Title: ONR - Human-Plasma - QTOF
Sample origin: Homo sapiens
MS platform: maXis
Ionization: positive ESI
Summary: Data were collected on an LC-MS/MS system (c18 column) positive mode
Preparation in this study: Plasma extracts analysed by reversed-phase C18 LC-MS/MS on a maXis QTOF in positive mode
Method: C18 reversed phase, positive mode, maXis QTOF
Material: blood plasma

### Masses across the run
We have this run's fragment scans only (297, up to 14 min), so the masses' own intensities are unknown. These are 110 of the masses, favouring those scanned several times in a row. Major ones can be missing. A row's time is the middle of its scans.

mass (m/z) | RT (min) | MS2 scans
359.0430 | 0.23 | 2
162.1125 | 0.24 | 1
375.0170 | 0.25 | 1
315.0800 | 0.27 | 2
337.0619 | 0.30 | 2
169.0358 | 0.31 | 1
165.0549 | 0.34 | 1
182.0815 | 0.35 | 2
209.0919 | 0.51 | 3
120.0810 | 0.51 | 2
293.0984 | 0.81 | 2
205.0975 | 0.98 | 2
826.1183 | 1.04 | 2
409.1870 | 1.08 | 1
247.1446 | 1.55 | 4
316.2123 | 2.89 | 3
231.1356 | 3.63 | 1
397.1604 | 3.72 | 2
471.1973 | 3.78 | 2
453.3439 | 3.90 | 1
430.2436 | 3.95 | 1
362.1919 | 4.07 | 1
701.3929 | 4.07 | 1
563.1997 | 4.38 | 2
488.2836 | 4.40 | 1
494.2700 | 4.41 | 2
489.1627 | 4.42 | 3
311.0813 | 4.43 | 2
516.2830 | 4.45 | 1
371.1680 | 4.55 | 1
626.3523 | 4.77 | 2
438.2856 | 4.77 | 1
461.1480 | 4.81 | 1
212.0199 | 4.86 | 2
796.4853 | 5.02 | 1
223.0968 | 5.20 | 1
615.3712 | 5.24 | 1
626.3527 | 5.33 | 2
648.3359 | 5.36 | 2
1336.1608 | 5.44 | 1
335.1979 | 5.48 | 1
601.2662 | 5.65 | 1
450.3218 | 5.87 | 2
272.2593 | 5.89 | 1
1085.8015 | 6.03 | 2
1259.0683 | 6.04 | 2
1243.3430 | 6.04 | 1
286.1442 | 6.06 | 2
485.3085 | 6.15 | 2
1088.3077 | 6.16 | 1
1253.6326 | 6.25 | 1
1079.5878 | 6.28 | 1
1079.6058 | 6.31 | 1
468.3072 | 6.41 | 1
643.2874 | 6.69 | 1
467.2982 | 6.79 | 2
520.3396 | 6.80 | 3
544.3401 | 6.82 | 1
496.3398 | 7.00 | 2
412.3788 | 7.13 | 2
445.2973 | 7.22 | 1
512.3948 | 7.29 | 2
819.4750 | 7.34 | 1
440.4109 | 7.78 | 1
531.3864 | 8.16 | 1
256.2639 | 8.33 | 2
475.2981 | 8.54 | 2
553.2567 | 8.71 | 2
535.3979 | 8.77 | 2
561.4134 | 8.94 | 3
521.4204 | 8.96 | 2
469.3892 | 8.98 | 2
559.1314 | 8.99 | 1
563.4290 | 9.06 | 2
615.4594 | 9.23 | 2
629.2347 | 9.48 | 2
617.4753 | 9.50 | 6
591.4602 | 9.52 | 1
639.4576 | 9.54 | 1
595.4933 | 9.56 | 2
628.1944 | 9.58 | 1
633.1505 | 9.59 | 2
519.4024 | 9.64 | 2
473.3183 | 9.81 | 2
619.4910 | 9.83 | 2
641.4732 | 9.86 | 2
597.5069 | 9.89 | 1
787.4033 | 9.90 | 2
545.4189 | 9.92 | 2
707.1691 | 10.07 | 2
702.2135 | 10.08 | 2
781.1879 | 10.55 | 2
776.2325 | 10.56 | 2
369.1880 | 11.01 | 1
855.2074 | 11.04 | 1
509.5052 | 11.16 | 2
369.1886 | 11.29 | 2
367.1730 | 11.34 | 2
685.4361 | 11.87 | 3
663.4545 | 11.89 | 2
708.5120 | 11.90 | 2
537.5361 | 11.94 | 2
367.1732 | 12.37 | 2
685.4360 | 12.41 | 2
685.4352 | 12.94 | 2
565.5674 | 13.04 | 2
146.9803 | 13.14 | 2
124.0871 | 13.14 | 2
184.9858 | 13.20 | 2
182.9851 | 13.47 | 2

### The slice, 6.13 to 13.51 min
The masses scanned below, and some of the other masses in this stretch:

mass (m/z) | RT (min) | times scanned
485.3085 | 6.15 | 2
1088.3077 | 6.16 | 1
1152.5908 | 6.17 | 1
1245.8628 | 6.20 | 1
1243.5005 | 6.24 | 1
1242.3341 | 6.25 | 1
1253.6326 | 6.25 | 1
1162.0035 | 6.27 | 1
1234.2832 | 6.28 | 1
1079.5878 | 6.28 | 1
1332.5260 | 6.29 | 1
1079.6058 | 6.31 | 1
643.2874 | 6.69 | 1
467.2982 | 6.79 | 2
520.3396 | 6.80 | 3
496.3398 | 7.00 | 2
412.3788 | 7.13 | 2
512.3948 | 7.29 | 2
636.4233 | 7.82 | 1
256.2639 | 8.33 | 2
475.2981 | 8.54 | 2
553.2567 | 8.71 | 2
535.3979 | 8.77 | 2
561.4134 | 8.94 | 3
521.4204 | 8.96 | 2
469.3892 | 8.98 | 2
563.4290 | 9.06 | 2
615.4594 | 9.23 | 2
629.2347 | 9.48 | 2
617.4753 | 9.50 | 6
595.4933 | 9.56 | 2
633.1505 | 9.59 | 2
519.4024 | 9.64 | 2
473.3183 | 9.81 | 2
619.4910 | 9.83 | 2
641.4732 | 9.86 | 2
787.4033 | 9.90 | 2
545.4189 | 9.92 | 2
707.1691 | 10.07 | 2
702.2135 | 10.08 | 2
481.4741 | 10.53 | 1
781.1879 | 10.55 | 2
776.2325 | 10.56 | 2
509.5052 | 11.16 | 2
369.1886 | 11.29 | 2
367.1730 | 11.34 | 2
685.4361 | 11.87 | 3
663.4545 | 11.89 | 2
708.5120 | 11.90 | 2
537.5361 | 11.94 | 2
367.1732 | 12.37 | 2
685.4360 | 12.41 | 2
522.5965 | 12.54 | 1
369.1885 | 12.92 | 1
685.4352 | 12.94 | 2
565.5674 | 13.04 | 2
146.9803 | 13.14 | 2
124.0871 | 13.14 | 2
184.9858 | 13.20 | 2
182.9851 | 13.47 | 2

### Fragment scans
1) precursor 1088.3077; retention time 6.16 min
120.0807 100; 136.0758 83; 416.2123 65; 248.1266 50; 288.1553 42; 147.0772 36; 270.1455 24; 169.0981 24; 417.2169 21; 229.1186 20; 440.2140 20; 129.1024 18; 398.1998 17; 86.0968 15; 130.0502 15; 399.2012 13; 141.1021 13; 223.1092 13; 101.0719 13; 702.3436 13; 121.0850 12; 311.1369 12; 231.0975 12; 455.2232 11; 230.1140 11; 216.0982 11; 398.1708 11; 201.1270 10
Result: By mass alone: 169.0981 C8H13N2O2+, 147.0772 C5H11N2O3+, 141.1021 C7H13N2O+, 136.0758 C8H10NO+, 130.0502 C5H8NO3+, 129.1024 C6H13N2O+, 120.0807 C8H10N+, 86.0968 C5H12N+.

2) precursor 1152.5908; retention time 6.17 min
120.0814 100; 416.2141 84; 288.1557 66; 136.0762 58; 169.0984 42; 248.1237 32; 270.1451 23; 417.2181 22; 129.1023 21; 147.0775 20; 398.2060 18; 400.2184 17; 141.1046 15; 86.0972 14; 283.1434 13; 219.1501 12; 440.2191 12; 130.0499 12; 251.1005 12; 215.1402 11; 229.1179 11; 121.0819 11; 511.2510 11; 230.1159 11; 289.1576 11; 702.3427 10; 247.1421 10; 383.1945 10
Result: By mass alone: 136.0762 C8H10NO+, 130.0499 C5H8NO3+, 129.1023 C6H13N2O+, 120.0814 C8H10N+, 86.0972 C5H12N+.

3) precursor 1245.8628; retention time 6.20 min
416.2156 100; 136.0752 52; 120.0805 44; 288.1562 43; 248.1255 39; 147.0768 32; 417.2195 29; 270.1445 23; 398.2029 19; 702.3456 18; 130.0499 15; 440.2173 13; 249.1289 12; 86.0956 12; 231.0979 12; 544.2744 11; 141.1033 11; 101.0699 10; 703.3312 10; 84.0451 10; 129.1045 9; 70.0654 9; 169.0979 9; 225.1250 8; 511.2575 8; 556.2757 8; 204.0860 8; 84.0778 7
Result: By mass alone: 169.0979 C8H13N2O2+, 147.0768 C5H11N2O3+, 130.0499 C5H8NO3+, 120.0805 C8H10N+, 84.0451 C4H6NO+, 70.0654 C4H8N+.

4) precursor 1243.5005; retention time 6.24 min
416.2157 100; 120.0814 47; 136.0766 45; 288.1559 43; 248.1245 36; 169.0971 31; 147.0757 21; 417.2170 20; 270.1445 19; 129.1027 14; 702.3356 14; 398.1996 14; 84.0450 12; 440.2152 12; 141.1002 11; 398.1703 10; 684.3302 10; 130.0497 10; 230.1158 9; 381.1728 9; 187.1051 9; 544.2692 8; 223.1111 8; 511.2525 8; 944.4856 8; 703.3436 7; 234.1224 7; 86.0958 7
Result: By mass alone: 130.0497 C5H8NO3+, 129.1027 C6H13N2O+, 120.0814 C8H10N+, 84.0450 C4H6NO+.

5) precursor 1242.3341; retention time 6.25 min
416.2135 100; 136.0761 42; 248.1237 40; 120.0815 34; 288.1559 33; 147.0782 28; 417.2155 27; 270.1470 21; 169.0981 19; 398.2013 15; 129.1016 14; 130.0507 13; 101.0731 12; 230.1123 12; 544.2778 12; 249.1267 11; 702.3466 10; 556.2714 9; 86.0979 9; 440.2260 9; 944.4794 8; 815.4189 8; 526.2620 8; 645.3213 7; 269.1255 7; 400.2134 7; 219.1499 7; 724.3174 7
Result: By mass alone: 136.0761 C8H10NO+, 130.0507 C5H8NO3+, 120.0815 C8H10N+.

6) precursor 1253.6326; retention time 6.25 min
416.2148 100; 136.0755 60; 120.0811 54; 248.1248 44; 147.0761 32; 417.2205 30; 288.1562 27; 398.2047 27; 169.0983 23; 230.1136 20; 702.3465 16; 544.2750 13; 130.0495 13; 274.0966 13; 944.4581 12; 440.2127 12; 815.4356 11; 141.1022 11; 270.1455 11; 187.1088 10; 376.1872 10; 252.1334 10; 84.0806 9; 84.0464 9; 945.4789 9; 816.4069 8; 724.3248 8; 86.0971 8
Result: By mass alone: 147.0761 C5H11N2O3+, 141.1022 C7H13N2O+, 136.0755 C8H10NO+, 130.0495 C5H8NO3+, 120.0811 C8H10N+, 86.0971 C5H12N+, 84.0806 C5H10N+.

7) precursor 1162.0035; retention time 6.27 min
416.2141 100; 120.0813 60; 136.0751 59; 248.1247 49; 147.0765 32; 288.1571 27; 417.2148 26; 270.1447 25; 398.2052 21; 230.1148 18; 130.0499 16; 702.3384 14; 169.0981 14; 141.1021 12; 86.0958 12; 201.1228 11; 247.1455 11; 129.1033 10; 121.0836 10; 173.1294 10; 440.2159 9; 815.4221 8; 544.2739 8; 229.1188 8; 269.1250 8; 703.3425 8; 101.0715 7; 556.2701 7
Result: By mass alone: 147.0765 C5H11N2O3+, 141.1021 C7H13N2O+, 130.0499 C5H8NO3+, 120.0813 C8H10N+, 101.0715 C4H9N2O+.

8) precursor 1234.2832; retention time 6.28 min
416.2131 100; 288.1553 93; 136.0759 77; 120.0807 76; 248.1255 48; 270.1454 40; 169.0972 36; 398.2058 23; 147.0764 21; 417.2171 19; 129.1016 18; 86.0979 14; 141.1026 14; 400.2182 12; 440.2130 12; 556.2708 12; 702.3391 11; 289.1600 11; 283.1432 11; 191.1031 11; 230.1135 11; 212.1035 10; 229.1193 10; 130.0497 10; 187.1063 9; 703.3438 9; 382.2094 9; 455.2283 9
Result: By mass alone: 169.0972 C8H13N2O2+, 147.0764 C5H11N2O3+, 141.1026 C7H13N2O+, 136.0759 C8H10NO+, 130.0497 C5H8NO3+, 120.0807 C8H10N+.

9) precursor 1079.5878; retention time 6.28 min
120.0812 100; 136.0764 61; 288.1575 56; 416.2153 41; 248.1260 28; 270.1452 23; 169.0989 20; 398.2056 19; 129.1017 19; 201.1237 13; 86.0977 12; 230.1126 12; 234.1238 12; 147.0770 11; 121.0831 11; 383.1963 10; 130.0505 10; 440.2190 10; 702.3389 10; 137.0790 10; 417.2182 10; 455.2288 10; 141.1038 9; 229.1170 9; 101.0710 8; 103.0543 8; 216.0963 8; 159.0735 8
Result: By mass alone: 147.0770 C5H11N2O3+, 136.0764 C8H10NO+, 130.0505 C5H8NO3+, 120.0812 C8H10N+, 103.0543 C8H7+, 101.0710 C4H9N2O+.

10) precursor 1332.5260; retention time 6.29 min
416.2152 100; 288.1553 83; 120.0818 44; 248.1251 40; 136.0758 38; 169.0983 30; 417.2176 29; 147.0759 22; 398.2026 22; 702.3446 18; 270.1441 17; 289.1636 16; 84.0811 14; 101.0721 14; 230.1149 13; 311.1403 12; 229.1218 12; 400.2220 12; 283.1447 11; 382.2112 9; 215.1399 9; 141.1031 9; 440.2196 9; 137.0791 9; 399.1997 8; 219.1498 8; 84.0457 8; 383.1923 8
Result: By mass alone: 136.0758 C8H10NO+, 84.0811 C5H10N+.

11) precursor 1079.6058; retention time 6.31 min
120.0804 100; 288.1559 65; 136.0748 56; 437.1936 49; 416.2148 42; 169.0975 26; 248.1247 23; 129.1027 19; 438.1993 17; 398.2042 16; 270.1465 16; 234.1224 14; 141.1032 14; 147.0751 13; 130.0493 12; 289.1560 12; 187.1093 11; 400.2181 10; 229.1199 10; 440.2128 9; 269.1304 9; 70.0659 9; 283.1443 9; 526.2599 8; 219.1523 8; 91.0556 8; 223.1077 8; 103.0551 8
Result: By mass alone: 169.0975 C8H13N2O2+, 129.1027 C6H13N2O+, 120.0804 C8H10N+.

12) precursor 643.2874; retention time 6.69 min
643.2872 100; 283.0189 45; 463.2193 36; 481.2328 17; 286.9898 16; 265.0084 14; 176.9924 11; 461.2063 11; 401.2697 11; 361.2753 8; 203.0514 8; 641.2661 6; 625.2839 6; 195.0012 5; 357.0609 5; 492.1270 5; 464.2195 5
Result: A weak lead: LPI 20:4, C29H49O12P, [M+Na]+. (p = 0.55).
Peak assignments: 643.2872 C29H49NaO12P+ precursor | 481.2328 C23H39NaO7P+ | 461.2063 C23H35NaO6P+ | 401.2697 C25H37O4+ | 361.2753 C23H37O3+ | 283.0189 C6H13NaO9P+ | 265.0084 C6H11NaO8P+ | 176.9924 C3H7NaO5P+

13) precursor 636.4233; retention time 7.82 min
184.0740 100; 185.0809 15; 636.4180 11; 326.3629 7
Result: Tentative composition C32H63NO9P+. (p = 0.85). Class: Glycerophospholipids.
Peak assignments: 636.4180 C32H63NO9P+ precursor | 185.0809 C9H13O4+ | 184.0740 C5H15NO4P+

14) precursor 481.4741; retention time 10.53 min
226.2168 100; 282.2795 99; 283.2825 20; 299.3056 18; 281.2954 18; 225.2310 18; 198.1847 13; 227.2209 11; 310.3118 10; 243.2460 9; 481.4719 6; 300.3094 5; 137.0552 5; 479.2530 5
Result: C30H61N2O2+; most likely C30H60N2O2 as [M+H]+. No structure assigned. (p = 0.97).
Peak assignments: 481.4719 C30H61N2O2+ precursor | 310.3118 C20H40NO+ | 299.3056 C18H39N2O+ | 282.2795 C18H36NO+ | 281.2954 C18H37N2+ | 226.2168 C14H28NO+ | 198.1847 C12H24NO+
Chance of each structure for C30H60N2O2 [M+H]+: 0.18 CCCCCCCCCCCCCCCC(=O)NCCNC(=O)CCCCCCCCCCC (in silico) | 0.82 something else

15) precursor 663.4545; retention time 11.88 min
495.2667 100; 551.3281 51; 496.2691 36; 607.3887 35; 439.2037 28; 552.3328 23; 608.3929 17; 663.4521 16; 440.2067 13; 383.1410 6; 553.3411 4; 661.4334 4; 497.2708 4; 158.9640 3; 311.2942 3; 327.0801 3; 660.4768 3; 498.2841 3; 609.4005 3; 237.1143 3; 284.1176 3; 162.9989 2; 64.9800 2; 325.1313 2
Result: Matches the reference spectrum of Tris(2,4-di-tert-butylphenyl)phosphate. Formula C42H63O4P, ion [M+H]+, structure CC(C)(C)c1ccc(OP(=O)(Oc2ccc(C(C)(C)C)cc2C(C)(C)C)Oc2ccc(C(C)(C)C)cc2C(C)(C)C)c(C(C)(C)C)c1.
Peak assignments: 663.4521 C42H64O4P+ precursor | 551.3281 C34H48O4P+ | 495.2667 C30H40O4P+ | 439.2037 C26H32O4P+ | 383.1410 C22H24O4P+

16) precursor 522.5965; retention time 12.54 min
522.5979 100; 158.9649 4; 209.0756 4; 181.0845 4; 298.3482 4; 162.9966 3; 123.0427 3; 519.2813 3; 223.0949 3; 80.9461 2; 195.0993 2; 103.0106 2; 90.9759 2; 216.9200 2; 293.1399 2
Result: Tentative composition C36H76N+. A better scan would help confirm this.

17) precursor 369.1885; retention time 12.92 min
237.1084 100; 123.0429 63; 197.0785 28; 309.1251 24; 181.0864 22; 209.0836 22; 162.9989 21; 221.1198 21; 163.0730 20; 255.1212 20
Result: The ion is C17H30NaO7+. A better scan would help confirm this.

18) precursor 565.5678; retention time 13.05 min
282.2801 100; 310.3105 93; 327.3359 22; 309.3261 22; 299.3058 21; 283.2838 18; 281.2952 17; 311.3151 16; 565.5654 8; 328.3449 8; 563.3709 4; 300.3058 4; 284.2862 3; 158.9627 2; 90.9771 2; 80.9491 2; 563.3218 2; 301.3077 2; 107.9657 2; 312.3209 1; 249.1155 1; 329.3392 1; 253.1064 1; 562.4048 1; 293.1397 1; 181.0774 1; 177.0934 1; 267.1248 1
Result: [M+H]+ of C36H72N2O2; a weak lead is N-[2-(hexadecanoylamino)ethyl]octadecanamide, CCCCCCCCCCCCCCCCCC(=O)NCCNC(=O)CCCCCCCCCCCCCCC or something close to it. (p = 0.59).
Peak assignments: 565.5654 C36H73N2O2+ precursor | 310.3105 C20H40NO+ | 309.3261 C20H41N2+ | 299.3058 C18H39N2O+ | 282.2801 C18H36NO+ | 281.2952 C18H37N2+

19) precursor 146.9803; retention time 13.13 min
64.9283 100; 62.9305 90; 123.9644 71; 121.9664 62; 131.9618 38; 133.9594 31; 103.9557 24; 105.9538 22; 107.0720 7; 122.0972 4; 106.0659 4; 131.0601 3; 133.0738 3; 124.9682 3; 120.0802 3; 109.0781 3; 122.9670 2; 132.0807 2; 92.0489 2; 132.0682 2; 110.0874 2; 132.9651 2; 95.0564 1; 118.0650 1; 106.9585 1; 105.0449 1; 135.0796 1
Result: Likely inorganic or metal-containing ion. (p = 0.80)

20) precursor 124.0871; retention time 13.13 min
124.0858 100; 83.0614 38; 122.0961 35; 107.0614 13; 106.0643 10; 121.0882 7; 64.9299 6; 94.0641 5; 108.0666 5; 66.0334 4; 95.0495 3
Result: Tentative composition C6H10N3+. A better scan would help confirm this.

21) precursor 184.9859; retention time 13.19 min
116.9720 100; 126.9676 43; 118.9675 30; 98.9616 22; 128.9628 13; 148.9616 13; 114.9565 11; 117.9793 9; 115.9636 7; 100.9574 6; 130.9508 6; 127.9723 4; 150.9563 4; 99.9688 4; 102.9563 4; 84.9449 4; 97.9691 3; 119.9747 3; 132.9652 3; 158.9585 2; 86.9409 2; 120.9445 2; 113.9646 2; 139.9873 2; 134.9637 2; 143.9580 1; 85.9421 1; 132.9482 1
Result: Likely inorganic or metal-containing ion. (p = 0.80)

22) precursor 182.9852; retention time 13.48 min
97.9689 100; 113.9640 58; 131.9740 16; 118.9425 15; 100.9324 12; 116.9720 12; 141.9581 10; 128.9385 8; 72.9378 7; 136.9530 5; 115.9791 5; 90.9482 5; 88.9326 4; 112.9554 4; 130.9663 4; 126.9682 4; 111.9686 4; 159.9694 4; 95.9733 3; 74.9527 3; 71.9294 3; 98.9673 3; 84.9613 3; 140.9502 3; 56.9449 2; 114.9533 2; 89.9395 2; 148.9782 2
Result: Likely inorganic or metal-containing ion. (p = 0.80)

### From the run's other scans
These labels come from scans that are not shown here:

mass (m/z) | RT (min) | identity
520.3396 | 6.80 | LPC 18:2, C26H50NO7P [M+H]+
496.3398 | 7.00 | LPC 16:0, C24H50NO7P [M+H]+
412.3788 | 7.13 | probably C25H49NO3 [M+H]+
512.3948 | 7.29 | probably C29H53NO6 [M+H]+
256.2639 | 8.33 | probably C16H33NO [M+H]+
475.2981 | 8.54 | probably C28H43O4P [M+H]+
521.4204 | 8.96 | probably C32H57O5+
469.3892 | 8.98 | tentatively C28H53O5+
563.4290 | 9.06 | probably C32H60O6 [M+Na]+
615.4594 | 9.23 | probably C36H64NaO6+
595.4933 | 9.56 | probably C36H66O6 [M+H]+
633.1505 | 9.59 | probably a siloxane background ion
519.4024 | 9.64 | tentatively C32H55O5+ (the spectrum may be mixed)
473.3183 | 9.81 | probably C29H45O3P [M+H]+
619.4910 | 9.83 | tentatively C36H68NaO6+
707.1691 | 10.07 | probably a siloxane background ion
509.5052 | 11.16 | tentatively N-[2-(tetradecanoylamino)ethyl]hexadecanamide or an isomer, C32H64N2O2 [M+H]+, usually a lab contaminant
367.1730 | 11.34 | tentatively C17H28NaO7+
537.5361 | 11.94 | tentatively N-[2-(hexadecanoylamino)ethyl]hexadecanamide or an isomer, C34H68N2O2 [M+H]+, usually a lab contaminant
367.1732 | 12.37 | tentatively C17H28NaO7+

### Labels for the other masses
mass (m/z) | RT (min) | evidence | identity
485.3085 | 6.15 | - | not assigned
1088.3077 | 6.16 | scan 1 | not assigned
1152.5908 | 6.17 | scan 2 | not assigned
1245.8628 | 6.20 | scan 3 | not assigned
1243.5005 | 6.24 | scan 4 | not assigned
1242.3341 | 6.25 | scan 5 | not assigned
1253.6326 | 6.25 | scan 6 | not assigned
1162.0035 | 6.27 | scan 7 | not assigned
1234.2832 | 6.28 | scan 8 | not assigned
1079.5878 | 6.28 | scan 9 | not assigned
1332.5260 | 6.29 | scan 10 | not assigned
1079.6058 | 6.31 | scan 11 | not assigned
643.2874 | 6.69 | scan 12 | tentatively LPI 20:4, C29H49O12P [M+Na]+
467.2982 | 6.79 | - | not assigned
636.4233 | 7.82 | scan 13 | tentatively C32H63NO9P+
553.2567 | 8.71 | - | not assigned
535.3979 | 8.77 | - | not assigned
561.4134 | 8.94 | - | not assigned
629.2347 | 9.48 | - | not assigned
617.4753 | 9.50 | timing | probably [M+Na]+ of the molecule that gives 595.4933 (C36H66O6)
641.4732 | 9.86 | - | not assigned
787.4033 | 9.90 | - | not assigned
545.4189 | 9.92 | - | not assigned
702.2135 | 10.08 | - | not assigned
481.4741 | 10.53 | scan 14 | probably C30H60N2O2 [M+H]+
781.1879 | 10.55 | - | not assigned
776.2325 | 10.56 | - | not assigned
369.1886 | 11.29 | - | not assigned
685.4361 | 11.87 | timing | probably [M+Na]+ of the molecule that gives 663.4545 (putatively Tris(2,4-di-tert-butylphenyl)phosphate), usually a lab contaminant
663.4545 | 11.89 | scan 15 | putatively Tris(2,4-di-tert-butylphenyl)phosphate, C42H63O4P [M+H]+, usually a lab contaminant
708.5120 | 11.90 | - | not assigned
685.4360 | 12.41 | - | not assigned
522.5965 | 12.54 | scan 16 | tentatively C36H76N+
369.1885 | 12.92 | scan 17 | probably C17H30NaO7+
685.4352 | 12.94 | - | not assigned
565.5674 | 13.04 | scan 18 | tentatively N-[2-(hexadecanoylamino)ethyl]octadecanamide or an isomer, C36H72N2O2 [M+H]+, usually a lab contaminant
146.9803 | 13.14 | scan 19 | probably an inorganic or metal-containing ion
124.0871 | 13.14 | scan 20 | tentatively C6H10N3+
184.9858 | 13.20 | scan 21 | probably an inorganic or metal-containing ion
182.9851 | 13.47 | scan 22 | probably an inorganic or metal-containing ion

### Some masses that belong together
- At 9.56 min, 2 masses probably come from one molecule, C36H66O6: 595.4933 [M+H]+ and 617.4753 [M+Na]+.
- At 11.89 min, 2 masses probably come from one molecule, putatively Tris(2,4-di-tert-butylphenyl)phosphate (C42H63O4P), usually a lab contaminant: 663.4545 [M+H]+ and 685.4361 [M+Na]+.